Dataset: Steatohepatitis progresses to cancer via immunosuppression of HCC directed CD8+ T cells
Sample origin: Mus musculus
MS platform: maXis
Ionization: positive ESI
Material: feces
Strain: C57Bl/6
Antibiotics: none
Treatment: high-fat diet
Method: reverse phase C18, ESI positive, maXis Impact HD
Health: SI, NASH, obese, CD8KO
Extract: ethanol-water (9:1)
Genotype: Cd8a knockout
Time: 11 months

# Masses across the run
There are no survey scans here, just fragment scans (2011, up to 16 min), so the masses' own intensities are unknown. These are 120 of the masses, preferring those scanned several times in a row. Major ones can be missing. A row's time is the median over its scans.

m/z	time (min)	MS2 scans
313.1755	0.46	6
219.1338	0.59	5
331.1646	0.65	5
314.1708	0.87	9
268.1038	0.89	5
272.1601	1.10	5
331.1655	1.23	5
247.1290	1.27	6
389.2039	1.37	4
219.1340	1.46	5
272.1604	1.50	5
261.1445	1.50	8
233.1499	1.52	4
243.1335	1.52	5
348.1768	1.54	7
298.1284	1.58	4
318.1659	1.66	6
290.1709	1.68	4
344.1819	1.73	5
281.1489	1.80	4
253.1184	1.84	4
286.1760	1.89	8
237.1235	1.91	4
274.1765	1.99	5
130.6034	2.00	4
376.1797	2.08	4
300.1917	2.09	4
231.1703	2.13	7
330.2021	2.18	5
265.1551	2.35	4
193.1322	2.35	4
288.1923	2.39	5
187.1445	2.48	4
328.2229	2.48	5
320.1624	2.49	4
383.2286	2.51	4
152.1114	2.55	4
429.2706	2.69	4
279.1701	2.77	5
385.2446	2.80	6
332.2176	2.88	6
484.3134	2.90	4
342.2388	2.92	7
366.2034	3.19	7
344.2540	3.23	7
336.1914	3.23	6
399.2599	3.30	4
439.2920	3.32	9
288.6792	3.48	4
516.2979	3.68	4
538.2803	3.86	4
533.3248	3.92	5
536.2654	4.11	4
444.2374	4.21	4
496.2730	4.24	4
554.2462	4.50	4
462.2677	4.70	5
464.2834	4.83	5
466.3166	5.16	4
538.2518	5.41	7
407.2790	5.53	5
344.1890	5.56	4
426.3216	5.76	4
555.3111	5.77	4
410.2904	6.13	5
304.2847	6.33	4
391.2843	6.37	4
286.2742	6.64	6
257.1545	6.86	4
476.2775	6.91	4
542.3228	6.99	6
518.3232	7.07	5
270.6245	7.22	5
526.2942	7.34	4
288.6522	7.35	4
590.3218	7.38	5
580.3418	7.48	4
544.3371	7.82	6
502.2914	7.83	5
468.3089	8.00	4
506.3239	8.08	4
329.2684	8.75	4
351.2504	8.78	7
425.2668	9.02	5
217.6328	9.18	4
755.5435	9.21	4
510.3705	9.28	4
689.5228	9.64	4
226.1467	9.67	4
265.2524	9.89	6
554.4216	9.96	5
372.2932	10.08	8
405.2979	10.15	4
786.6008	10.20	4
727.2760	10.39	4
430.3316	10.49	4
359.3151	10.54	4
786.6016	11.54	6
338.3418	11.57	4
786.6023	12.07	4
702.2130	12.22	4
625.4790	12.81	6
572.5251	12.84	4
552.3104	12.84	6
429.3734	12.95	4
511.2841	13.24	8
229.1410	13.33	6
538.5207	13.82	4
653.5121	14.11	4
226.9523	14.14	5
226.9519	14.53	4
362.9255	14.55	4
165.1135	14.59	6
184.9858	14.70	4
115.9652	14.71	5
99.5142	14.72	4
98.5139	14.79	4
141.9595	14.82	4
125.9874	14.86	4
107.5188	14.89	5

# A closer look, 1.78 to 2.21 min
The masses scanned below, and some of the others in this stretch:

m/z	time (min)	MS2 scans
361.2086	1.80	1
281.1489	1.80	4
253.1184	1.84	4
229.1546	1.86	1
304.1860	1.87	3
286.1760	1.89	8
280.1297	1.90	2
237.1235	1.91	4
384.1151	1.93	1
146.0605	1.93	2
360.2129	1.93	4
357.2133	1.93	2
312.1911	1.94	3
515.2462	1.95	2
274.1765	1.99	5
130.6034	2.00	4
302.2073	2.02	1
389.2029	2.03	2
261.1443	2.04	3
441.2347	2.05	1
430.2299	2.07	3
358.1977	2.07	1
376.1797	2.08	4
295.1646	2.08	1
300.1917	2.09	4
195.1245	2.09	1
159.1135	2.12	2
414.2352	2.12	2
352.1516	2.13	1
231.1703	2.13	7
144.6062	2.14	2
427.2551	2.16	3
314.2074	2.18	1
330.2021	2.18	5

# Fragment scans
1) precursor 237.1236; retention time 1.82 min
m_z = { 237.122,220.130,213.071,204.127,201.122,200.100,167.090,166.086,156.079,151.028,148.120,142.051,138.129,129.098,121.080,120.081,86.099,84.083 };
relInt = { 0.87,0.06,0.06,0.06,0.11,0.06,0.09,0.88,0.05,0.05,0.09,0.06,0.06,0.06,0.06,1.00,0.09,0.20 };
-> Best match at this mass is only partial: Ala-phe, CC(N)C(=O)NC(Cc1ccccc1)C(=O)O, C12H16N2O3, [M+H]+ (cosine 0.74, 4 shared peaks). Formula candidates: C12H17N2O3+, score 0.34. Fragments with one fitting formula: 142.051 C6H8NO3+, 120.081 C8H10N+. Often a marker: 120.081 (phenylalanine immonium); isomers are possible.

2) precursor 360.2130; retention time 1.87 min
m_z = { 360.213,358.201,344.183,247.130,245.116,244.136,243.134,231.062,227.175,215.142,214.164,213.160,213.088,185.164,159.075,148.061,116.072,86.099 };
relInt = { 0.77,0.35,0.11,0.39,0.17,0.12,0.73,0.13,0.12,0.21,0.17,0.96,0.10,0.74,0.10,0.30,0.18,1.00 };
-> C16H30N3O6+; most likely C16H29N3O6 as [M+H]+. No structure assigned. This scan alone may not settle the call. Estimated probability 0.90.
Peak formulas, by exact mass:
  m/z 148.061 C5H10NO4+
  m/z 213.088 C9H13N2O4+
  m/z 213.160 C11H21N2O2+
  m/z 215.142 C13H17N3+•
  m/z 231.062 C8H11N2O6+
  m/z 243.134 C11H19N2O4+
  m/z 245.116 C13H15N3O2+•
  m/z 247.130 C10H19N2O5+
  m/z 344.183 C15H26N3O6+
  m/z 360.213 precursor

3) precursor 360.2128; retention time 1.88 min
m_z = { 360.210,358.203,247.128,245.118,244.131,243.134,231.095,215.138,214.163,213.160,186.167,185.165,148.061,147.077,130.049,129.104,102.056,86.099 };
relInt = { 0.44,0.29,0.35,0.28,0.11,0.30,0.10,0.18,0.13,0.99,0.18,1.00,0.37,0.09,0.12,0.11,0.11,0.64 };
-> Ion formula probably C16H30N3O6+. Estimated probability 0.86.
Structure candidates for C16H29N3O6 [M+H]+, most likely first:
  Leu-Val-Glu, CC(C)CC(N)C(=O)NC(C(=O)NC(CCC(=O)O)C(=O)O)C(C)C 0.15
  Val-Leu-Glu, CC(C)CC(NC(=O)C(N)C(C)C)C(=O)NC(CCC(=O)O)C(=O)O 0.10
  Ile-Val-Glu, CCC(C)C(N)C(=O)NC(C(=O)NC(CCC(=O)O)C(=O)O)C(C)C 0.07
  Leu-Glu-Val, CC(C)CC(N)C(=O)NC(CCC(=O)O)C(=O)NC(C(=O)O)C(C)C 0.06
  Val-Ile-Glu, CCC(C)C(NC(=O)C(N)C(C)C)C(=O)NC(CCC(=O)O)C(=O)O 0.05
  not listed 0.57
Peak formulas, by exact mass:
  m/z 147.077 C5H11N2O3+
  m/z 148.061 C5H10NO4+
  m/z 185.165 C10H21N2O+
  m/z 213.160 C11H21N2O2+
  m/z 243.134 C11H19N2O4+
  m/z 244.131 C10H18N3O4+
  m/z 245.118 C15H17O3+

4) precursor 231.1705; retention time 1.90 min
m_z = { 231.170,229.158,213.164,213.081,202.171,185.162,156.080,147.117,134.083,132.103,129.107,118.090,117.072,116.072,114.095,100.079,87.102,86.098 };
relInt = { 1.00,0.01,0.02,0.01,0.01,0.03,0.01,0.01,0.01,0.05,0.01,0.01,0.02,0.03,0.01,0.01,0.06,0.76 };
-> The ion is C11H23N2O3+. This scan alone may not settle the call.

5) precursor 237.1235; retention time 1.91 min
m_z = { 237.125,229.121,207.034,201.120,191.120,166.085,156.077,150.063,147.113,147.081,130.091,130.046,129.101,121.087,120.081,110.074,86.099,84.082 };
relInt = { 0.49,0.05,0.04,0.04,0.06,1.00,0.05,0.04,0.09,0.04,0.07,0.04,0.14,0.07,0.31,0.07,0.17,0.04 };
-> The ion is C12H17N2O3+. This scan alone may not settle the call.

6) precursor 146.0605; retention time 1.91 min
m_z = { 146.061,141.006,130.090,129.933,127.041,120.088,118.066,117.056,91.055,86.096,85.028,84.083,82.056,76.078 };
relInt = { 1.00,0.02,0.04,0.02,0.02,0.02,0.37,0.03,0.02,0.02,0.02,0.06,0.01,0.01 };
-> The ion is C9H8NO+. Estimated probability 1.00. Class: Indoles and derivatives.
Peak formulas, by exact mass:
  m/z 91.055 C7H7+
  m/z 118.066 C8H8N+
  m/z 146.061 precursor

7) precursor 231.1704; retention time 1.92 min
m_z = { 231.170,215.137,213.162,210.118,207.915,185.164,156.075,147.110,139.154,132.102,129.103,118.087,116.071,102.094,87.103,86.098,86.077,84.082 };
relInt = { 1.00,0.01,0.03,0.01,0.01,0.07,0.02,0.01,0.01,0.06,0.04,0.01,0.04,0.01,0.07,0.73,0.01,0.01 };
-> The ion is C11H23N2O3+. This scan alone may not settle the call.

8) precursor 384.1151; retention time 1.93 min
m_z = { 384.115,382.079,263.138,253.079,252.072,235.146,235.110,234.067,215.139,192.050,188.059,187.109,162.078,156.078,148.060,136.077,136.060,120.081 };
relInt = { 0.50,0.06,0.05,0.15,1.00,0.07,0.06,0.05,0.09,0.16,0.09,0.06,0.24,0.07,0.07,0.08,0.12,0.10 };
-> Tentative: S-N6-succinyladenosine (C14H17N5O8, [M+H]+), O=C(O)CC(Nc1ncnc2c1ncn2C1OC(CO)C(O)C1O)C(=O)O, or a close isomer. Compound class: Nucleosides, nucleotides, and analogues / Purine nucleosides.
Peak formulas, by exact mass:
  m/z 136.060 C4H10NO4+
  m/z 148.060 C5H10NO4+
  m/z 162.078 C7H8N5+
  m/z 192.050 C6H10NO6+
  m/z 252.072 C8H14NO8+
  m/z 253.079 C6H13N4O7+
  m/z 384.115 precursor

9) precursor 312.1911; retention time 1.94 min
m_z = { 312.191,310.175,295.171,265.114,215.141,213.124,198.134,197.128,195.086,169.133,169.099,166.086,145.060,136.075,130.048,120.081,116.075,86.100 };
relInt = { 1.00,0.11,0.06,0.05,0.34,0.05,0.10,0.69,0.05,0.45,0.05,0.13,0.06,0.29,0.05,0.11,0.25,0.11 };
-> Ion formula probably C15H26N3O4+.

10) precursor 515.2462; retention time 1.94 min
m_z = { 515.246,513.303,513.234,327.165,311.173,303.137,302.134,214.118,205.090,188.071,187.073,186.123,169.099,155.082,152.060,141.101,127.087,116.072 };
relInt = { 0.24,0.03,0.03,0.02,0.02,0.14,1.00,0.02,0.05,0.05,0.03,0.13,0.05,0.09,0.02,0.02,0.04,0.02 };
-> C21H35N6O9+; most likely C21H34N6O9 as [M+H]+. No structure assigned. Estimated probability 0.95.
Structure candidates for C21H34N6O9 [M+H]+, most likely first:
  CC(C)C(NC(=O)C(N)CC(N)=O)C(=O)N1CCCC1C(=O)NCC(=O)NC(CCC(=O)O)C(=O)O (in silico) 0.21
  not listed 0.79
Peak formulas, by exact mass:
  m/z 155.082 C7H11N2O2+
  m/z 169.099 C8H13N2O2+
  m/z 188.071 C11H10NO2+
  m/z 515.246 precursor

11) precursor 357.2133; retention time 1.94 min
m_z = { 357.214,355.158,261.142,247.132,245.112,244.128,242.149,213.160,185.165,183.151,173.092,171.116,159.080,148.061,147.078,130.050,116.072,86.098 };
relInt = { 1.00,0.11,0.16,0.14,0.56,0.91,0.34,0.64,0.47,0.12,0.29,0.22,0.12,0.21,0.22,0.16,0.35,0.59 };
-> Ion formula probably C16H29N4O5+.

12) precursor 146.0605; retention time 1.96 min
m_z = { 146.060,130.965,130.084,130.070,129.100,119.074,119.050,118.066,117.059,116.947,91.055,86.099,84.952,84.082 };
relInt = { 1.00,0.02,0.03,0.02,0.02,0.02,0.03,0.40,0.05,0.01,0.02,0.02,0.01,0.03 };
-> The ion is C9H8NO+. Estimated probability 0.97. Class: Indoles and derivatives. This scan alone may not settle the call.
Peak formulas, by exact mass:
  m/z 91.055 C7H7+
  m/z 118.066 C8H8N+
  m/z 119.050 C8H7O+
  m/z 146.060 precursor

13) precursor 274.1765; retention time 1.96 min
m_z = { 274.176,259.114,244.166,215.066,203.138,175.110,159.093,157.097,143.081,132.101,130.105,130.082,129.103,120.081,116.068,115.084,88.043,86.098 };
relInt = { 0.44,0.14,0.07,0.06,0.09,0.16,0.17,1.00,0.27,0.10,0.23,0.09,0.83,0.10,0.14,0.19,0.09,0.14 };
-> Ion formula probably C12H24N3O4+. This scan alone may not settle the call. Estimated probability 0.82.
Peak formulas, by exact mass:
  m/z 120.081 C8H10N+
  m/z 129.103 C6H13N2O+
  m/z 157.097 C7H13N2O2+
  m/z 159.093 C10H11N2+
  m/z 175.110 C10H13N3+•
  m/z 244.166 C11H22N3O3+
  m/z 274.176 precursor

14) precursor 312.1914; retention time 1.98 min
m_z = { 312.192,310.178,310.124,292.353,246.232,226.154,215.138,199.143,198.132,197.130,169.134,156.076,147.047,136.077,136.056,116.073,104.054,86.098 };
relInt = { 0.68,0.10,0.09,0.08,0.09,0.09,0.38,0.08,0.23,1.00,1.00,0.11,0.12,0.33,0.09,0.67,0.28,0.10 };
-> C15H26N3O4+; most likely C15H25N3O4 as [M+H]+. No structure assigned. Estimated probability 0.76. Class: Carboxylic acids and derivatives.
Structure candidates for C15H25N3O4 [M+H]+, most likely first:
  Pro-Val-Pro, CC(C)C(NC(=O)C1CCCN1)C(=O)N1CCCC1C(=O)O 0.32
  CCCC(NC(=O)C1CCCN1)C(=O)N1CCCC1C(=O)O (in silico) 0.04
  CC=C(N)C(=O)NC(CC(C)C)C(=O)N1CCCC1C(=O)O (in silico) 0.03
  not listed 0.61
Peak formulas, by exact mass:
  m/z 136.077 C8H10NO+
  m/z 169.134 C9H17N2O+
  m/z 197.130 C10H17N2O2+
  m/z 312.192 precursor

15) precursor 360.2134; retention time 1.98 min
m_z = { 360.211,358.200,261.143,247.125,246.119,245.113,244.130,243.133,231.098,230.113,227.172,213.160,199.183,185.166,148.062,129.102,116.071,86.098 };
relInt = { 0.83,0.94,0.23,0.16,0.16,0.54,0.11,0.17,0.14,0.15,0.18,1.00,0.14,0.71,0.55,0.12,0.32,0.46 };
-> Formula candidates: C16H30N3O6+, score 0.09. Fragments with one fitting formula: 116.071 C5H10NO2+.

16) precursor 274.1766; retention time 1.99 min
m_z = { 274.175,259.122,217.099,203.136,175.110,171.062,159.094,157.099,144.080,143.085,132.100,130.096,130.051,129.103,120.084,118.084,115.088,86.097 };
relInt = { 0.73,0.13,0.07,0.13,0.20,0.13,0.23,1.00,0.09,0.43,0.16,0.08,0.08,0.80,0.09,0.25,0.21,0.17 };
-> Fragments with one fitting formula: 130.051 C5H8NO3+, 129.103 C6H13N2O+, 115.088 C5H11N2O+, 86.097 C5H12N+. Often a marker: 86.097 (leucine or isoleucine immonium); isomers are possible.

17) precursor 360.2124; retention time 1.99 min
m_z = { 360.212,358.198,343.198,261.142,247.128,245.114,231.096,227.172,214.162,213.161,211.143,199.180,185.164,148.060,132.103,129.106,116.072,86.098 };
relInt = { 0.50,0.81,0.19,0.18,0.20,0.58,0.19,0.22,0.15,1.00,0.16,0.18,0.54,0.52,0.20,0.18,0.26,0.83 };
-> C16H30N3O6+; most likely C16H29N3O6 as [M+H]+. No structure assigned. Estimated probability 0.93.
Peak formulas, by exact mass:
  m/z 86.098 C5H12N+
  m/z 116.072 C5H10NO2+
  m/z 132.103 C6H14NO2+
  m/z 148.060 C5H10NO4+
  m/z 199.180 C11H23N2O+
  m/z 213.161 C11H21N2O2+
  m/z 245.114 C10H17N2O5+
  m/z 360.212 precursor

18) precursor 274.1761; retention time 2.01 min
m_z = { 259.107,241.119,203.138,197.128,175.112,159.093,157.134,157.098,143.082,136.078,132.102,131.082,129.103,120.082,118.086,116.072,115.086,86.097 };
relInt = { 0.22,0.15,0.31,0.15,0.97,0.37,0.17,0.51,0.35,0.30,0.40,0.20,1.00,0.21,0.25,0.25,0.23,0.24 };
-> Formula candidates: C12H24N3O4+, score 0.18. Fragments with one fitting formula: 157.134 C8H17N2O+, 132.102 C6H14NO2+, 131.082 C5H11N2O2+, 129.103 C6H13N2O+, 118.086 C5H12NO2+, 86.097 C5H12N+. Often a marker: 86.097 (leucine or isoleucine immonium); isomers are possible.

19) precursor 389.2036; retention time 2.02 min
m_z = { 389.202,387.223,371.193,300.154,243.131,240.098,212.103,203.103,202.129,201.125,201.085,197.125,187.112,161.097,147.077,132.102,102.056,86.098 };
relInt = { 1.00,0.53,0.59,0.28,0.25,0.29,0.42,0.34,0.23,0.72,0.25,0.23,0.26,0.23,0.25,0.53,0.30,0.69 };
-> Fragments with one fitting formula: 147.077 C5H11N2O3+, 132.102 C6H14NO2+, 102.056 C4H8NO2+.

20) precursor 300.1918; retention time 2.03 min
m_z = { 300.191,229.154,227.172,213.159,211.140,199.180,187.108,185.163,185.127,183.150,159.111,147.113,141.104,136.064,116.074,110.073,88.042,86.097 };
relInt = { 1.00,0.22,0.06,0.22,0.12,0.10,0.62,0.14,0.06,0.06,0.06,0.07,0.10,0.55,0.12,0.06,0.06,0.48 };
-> Formula candidates: C14H26N3O4+, score 0.20. Fragments with one fitting formula: 147.113 C6H15N2O2+, 141.104 C7H13N2O+, 86.097 C5H12N+. Often a marker: 86.097 (leucine or isoleucine immonium); isomers are possible.

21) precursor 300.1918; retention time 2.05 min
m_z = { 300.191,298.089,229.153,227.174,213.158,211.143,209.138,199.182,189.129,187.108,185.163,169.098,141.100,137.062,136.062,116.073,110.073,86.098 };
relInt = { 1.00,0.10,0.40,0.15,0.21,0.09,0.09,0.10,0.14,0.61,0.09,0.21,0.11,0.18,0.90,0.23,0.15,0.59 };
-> Ion formula probably C14H26N3O4+. This scan alone may not settle the call.

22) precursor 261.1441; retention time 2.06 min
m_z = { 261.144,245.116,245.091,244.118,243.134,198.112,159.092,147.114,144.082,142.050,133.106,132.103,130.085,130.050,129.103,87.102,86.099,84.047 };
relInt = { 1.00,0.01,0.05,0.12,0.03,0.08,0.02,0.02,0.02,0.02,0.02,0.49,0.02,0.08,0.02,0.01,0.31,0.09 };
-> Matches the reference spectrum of gamma-Glutamylleucine. Formula C11H20N2O5, ion [M+H]+, structure CC(C)CC(NC(=O)CCC(N)C(=O)O)C(=O)O. No standard was run, so an isomer is possible. Compound class: Organic acids and derivatives > Carboxylic acids and derivatives.
Peak formulas, by exact mass:
  m/z 130.050 C5H8NO3+
  m/z 132.103 C6H14NO2+
  m/z 142.050 C6H8NO3+
  m/z 243.134 C11H19N2O4+
  m/z 244.118 C11H18NO5+
  m/z 261.144 precursor

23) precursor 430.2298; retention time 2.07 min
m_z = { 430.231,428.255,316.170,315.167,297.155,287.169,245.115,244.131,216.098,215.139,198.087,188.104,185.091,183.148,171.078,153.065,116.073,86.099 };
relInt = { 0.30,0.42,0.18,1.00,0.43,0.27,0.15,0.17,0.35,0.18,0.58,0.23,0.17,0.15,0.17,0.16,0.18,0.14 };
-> C18H32N5O7+; most likely C18H31N5O7 as [M+H]+. No structure assigned. Estimated probability 0.97.
Peak formulas, by exact mass:
  m/z 185.091 C6H11N5O2+•
  m/z 188.104 C7H14N3O3+
  m/z 198.087 C8H12N3O3+
  m/z 215.139 C10H19N2O3+
  m/z 216.098 C8H14N3O4+
  m/z 244.131 C10H18N3O4+
  m/z 245.115 C10H17N2O5+
  m/z 315.167 C13H23N4O5+
  m/z 430.231 precursor

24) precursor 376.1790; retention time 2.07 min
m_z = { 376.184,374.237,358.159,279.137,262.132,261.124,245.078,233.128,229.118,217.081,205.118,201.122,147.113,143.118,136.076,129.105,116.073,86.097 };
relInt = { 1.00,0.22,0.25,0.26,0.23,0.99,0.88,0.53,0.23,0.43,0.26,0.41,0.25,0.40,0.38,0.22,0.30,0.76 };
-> Fragments with one fitting formula: 147.113 C6H15N2O2+, 86.097 C5H12N+. Often a marker: 86.097 (leucine or isoleucine immonium); isomers are possible.

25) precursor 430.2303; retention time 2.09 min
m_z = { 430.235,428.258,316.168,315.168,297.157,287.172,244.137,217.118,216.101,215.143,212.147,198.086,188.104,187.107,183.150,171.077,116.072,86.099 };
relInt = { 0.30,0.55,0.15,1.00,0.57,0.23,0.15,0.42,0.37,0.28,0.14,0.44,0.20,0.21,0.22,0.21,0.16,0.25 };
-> C18H32N5O7+; most likely C18H31N5O7 as [M+H]+. No structure assigned. Estimated probability 0.96.
Peak formulas, by exact mass:
  m/z 116.072 C5H10NO2+
  m/z 171.077 C7H11N2O3+
  m/z 183.150 C10H19N2O+
  m/z 188.104 C7H14N3O3+
  m/z 217.118 C9H17N2O4+
  m/z 287.172 C12H23N4O4+
  m/z 297.157 C13H21N4O4+
  m/z 315.168 C13H23N4O5+
  m/z 316.168 C17H22N3O3+
  m/z 430.235 precursor

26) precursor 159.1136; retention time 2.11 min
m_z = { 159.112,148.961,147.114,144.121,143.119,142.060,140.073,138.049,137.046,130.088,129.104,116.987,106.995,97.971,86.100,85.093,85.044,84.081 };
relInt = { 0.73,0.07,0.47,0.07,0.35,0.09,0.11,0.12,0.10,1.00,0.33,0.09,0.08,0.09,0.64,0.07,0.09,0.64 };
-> Ion formula probably C7H15N2O2+. Possibly formed in the source.

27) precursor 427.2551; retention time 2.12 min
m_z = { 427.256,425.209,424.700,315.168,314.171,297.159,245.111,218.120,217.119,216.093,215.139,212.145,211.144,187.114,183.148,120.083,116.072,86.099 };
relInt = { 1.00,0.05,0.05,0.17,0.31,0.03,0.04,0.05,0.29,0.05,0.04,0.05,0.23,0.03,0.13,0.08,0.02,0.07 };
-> C20H35N4O6+; most likely C20H34N4O6 as [M+H]+. No structure assigned. Estimated probability 0.96. Class: Polypeptides.
Structure candidates for C20H34N4O6 [M+H]+, most likely first:
  CCC(C)C(N)C(=O)N1CCCC1C(=O)N1CCCC1C(=O)NC(C(=O)O)C(C)O (in silico) 0.08
  CC(C)CC(N)C(=O)N1CCCC1C(=O)N1CCCC1C(=O)NC(C(=O)O)C(C)O (in silico) 0.06
  not listed 0.86
Peak formulas, by exact mass:
  m/z 116.072 C5H10NO2+
  m/z 187.114 C13H15O+
  m/z 211.144 C11H19N2O2+
  m/z 215.139 C10H19N2O3+
  m/z 217.119 C9H17N2O4+
  m/z 314.171 C14H24N3O5+
  m/z 315.168 C13H23N4O5+
  m/z 427.256 precursor

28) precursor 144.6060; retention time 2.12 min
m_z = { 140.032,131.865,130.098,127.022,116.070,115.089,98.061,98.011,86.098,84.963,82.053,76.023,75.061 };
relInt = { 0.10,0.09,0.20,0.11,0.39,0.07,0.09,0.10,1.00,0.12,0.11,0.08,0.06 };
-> No confident match or formula.

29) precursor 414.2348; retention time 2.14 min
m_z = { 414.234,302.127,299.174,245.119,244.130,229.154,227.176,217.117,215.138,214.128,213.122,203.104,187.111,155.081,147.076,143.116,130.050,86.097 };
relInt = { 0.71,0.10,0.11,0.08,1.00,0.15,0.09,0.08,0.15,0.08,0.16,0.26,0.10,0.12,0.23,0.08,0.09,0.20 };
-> C18H32N5O6+; most likely C18H31N5O6 as [M+H]+. No structure assigned. Estimated probability 0.93. Class: Polypeptides.
Peak formulas, by exact mass:
  m/z 86.097 C5H12N+
  m/z 130.050 C5H8NO3+
  m/z 203.104 C8H15N2O4+
  m/z 213.122 C8H15N5O2+•
  m/z 227.176 C12H23N2O2+
  m/z 244.130 C10H18N3O4+
  m/z 245.119 C15H17O3+
  m/z 414.234 precursor

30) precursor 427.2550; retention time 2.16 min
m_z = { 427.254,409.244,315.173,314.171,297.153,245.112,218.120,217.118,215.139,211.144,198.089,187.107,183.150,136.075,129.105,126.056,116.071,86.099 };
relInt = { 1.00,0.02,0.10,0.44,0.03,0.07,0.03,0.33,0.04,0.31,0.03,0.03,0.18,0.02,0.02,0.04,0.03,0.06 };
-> C20H35N4O6+; most likely C20H34N4O6 as [M+H]+. No structure assigned. Estimated probability 0.97.
Structure candidates for C20H34N4O6 [M+H]+, most likely first:
  CCC(C)C(N)C(=O)N1CCCC1C(=O)N1CCCC1C(=O)NC(C(=O)O)C(C)O (in silico) 0.08
  CC(C)CC(N)C(=O)N1CCCC1C(=O)N1CCCC1C(=O)NC(C(=O)O)C(C)O (in silico) 0.06
  not listed 0.86
Peak formulas, by exact mass:
  m/z 116.071 C5H10NO2+
  m/z 126.056 C6H8NO2+
  m/z 183.150 C10H19N2O+
  m/z 198.089 C8H12N3O3+
  m/z 211.144 C11H19N2O2+
  m/z 215.139 C10H19N2O3+
  m/z 217.118 C9H17N2O4+
  m/z 314.171 C14H24N3O5+
  m/z 427.254 precursor

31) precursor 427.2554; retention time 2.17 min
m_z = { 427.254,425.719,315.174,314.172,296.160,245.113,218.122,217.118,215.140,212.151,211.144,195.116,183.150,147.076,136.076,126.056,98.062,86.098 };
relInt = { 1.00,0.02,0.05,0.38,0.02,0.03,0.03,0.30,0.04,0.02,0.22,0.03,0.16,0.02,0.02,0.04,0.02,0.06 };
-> C20H35N4O6+; most likely C20H34N4O6 as [M+H]+. No structure assigned. Estimated probability 0.96. Class: Polypeptides.
Structure candidates for C20H34N4O6 [M+H]+, most likely first:
  CC(C)CC(N)C(=O)N1CCCC1C(=O)N1CCCC1C(=O)NC(C(=O)O)C(C)O (in silico) 0.12
  CCC(C)C(N)C(=O)N1CCCC1C(=O)N1CCCC1C(=O)NC(C(=O)O)C(C)O (in silico) 0.08
  not listed 0.80
Peak formulas, by exact mass:
  m/z 126.056 C6H8NO2+
  m/z 136.076 C8H10NO+
  m/z 147.076 C5H11N2O3+
  m/z 183.150 C10H19N2O+
  m/z 211.144 C11H19N2O2+
  m/z 215.140 C10H19N2O3+
  m/z 217.118 C9H17N2O4+
  m/z 296.160 C14H22N3O4+
  m/z 314.172 C14H24N3O5+
  m/z 427.254 precursor

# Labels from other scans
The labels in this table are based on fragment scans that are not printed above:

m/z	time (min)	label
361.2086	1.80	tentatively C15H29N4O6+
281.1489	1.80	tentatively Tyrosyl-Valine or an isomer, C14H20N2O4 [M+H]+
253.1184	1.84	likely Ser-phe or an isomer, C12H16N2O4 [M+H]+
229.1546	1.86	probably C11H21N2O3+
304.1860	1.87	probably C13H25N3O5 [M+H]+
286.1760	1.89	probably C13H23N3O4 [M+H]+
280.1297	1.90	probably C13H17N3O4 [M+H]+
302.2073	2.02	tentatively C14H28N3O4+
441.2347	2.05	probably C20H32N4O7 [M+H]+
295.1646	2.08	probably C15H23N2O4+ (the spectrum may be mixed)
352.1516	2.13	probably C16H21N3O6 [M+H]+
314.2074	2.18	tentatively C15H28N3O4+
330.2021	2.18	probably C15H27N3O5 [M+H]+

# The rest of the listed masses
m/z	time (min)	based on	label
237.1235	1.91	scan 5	probably C12H17N2O3+
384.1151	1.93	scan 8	tentatively S-N6-succinyladenosine or an isomer, C14H17N5O8 [M+H]+
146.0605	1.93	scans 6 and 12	C9H8NO+
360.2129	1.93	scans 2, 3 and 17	probably C16H29N3O6 [M+H]+
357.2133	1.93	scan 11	tentatively C16H29N4O5+
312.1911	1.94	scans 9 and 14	probably C15H25N3O4 [M+H]+
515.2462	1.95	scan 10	probably C21H34N6O9 [M+H]+
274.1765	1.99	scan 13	tentatively C12H24N3O4+
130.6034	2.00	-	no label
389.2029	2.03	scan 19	no label
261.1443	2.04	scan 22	putatively gamma-Glutamylleucine or an isomer, C11H20N2O5 [M+H]+
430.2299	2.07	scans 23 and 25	probably C18H31N5O7 [M+H]+
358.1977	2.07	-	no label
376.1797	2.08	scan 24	no label
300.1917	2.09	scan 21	tentatively C14H26N3O4+
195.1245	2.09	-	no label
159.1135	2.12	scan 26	tentatively C7H15N2O2+
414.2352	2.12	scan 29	probably C18H31N5O6 [M+H]+
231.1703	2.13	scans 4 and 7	probably C11H23N2O3+
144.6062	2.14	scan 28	no label
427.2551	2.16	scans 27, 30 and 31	probably C20H34N4O6 [M+H]+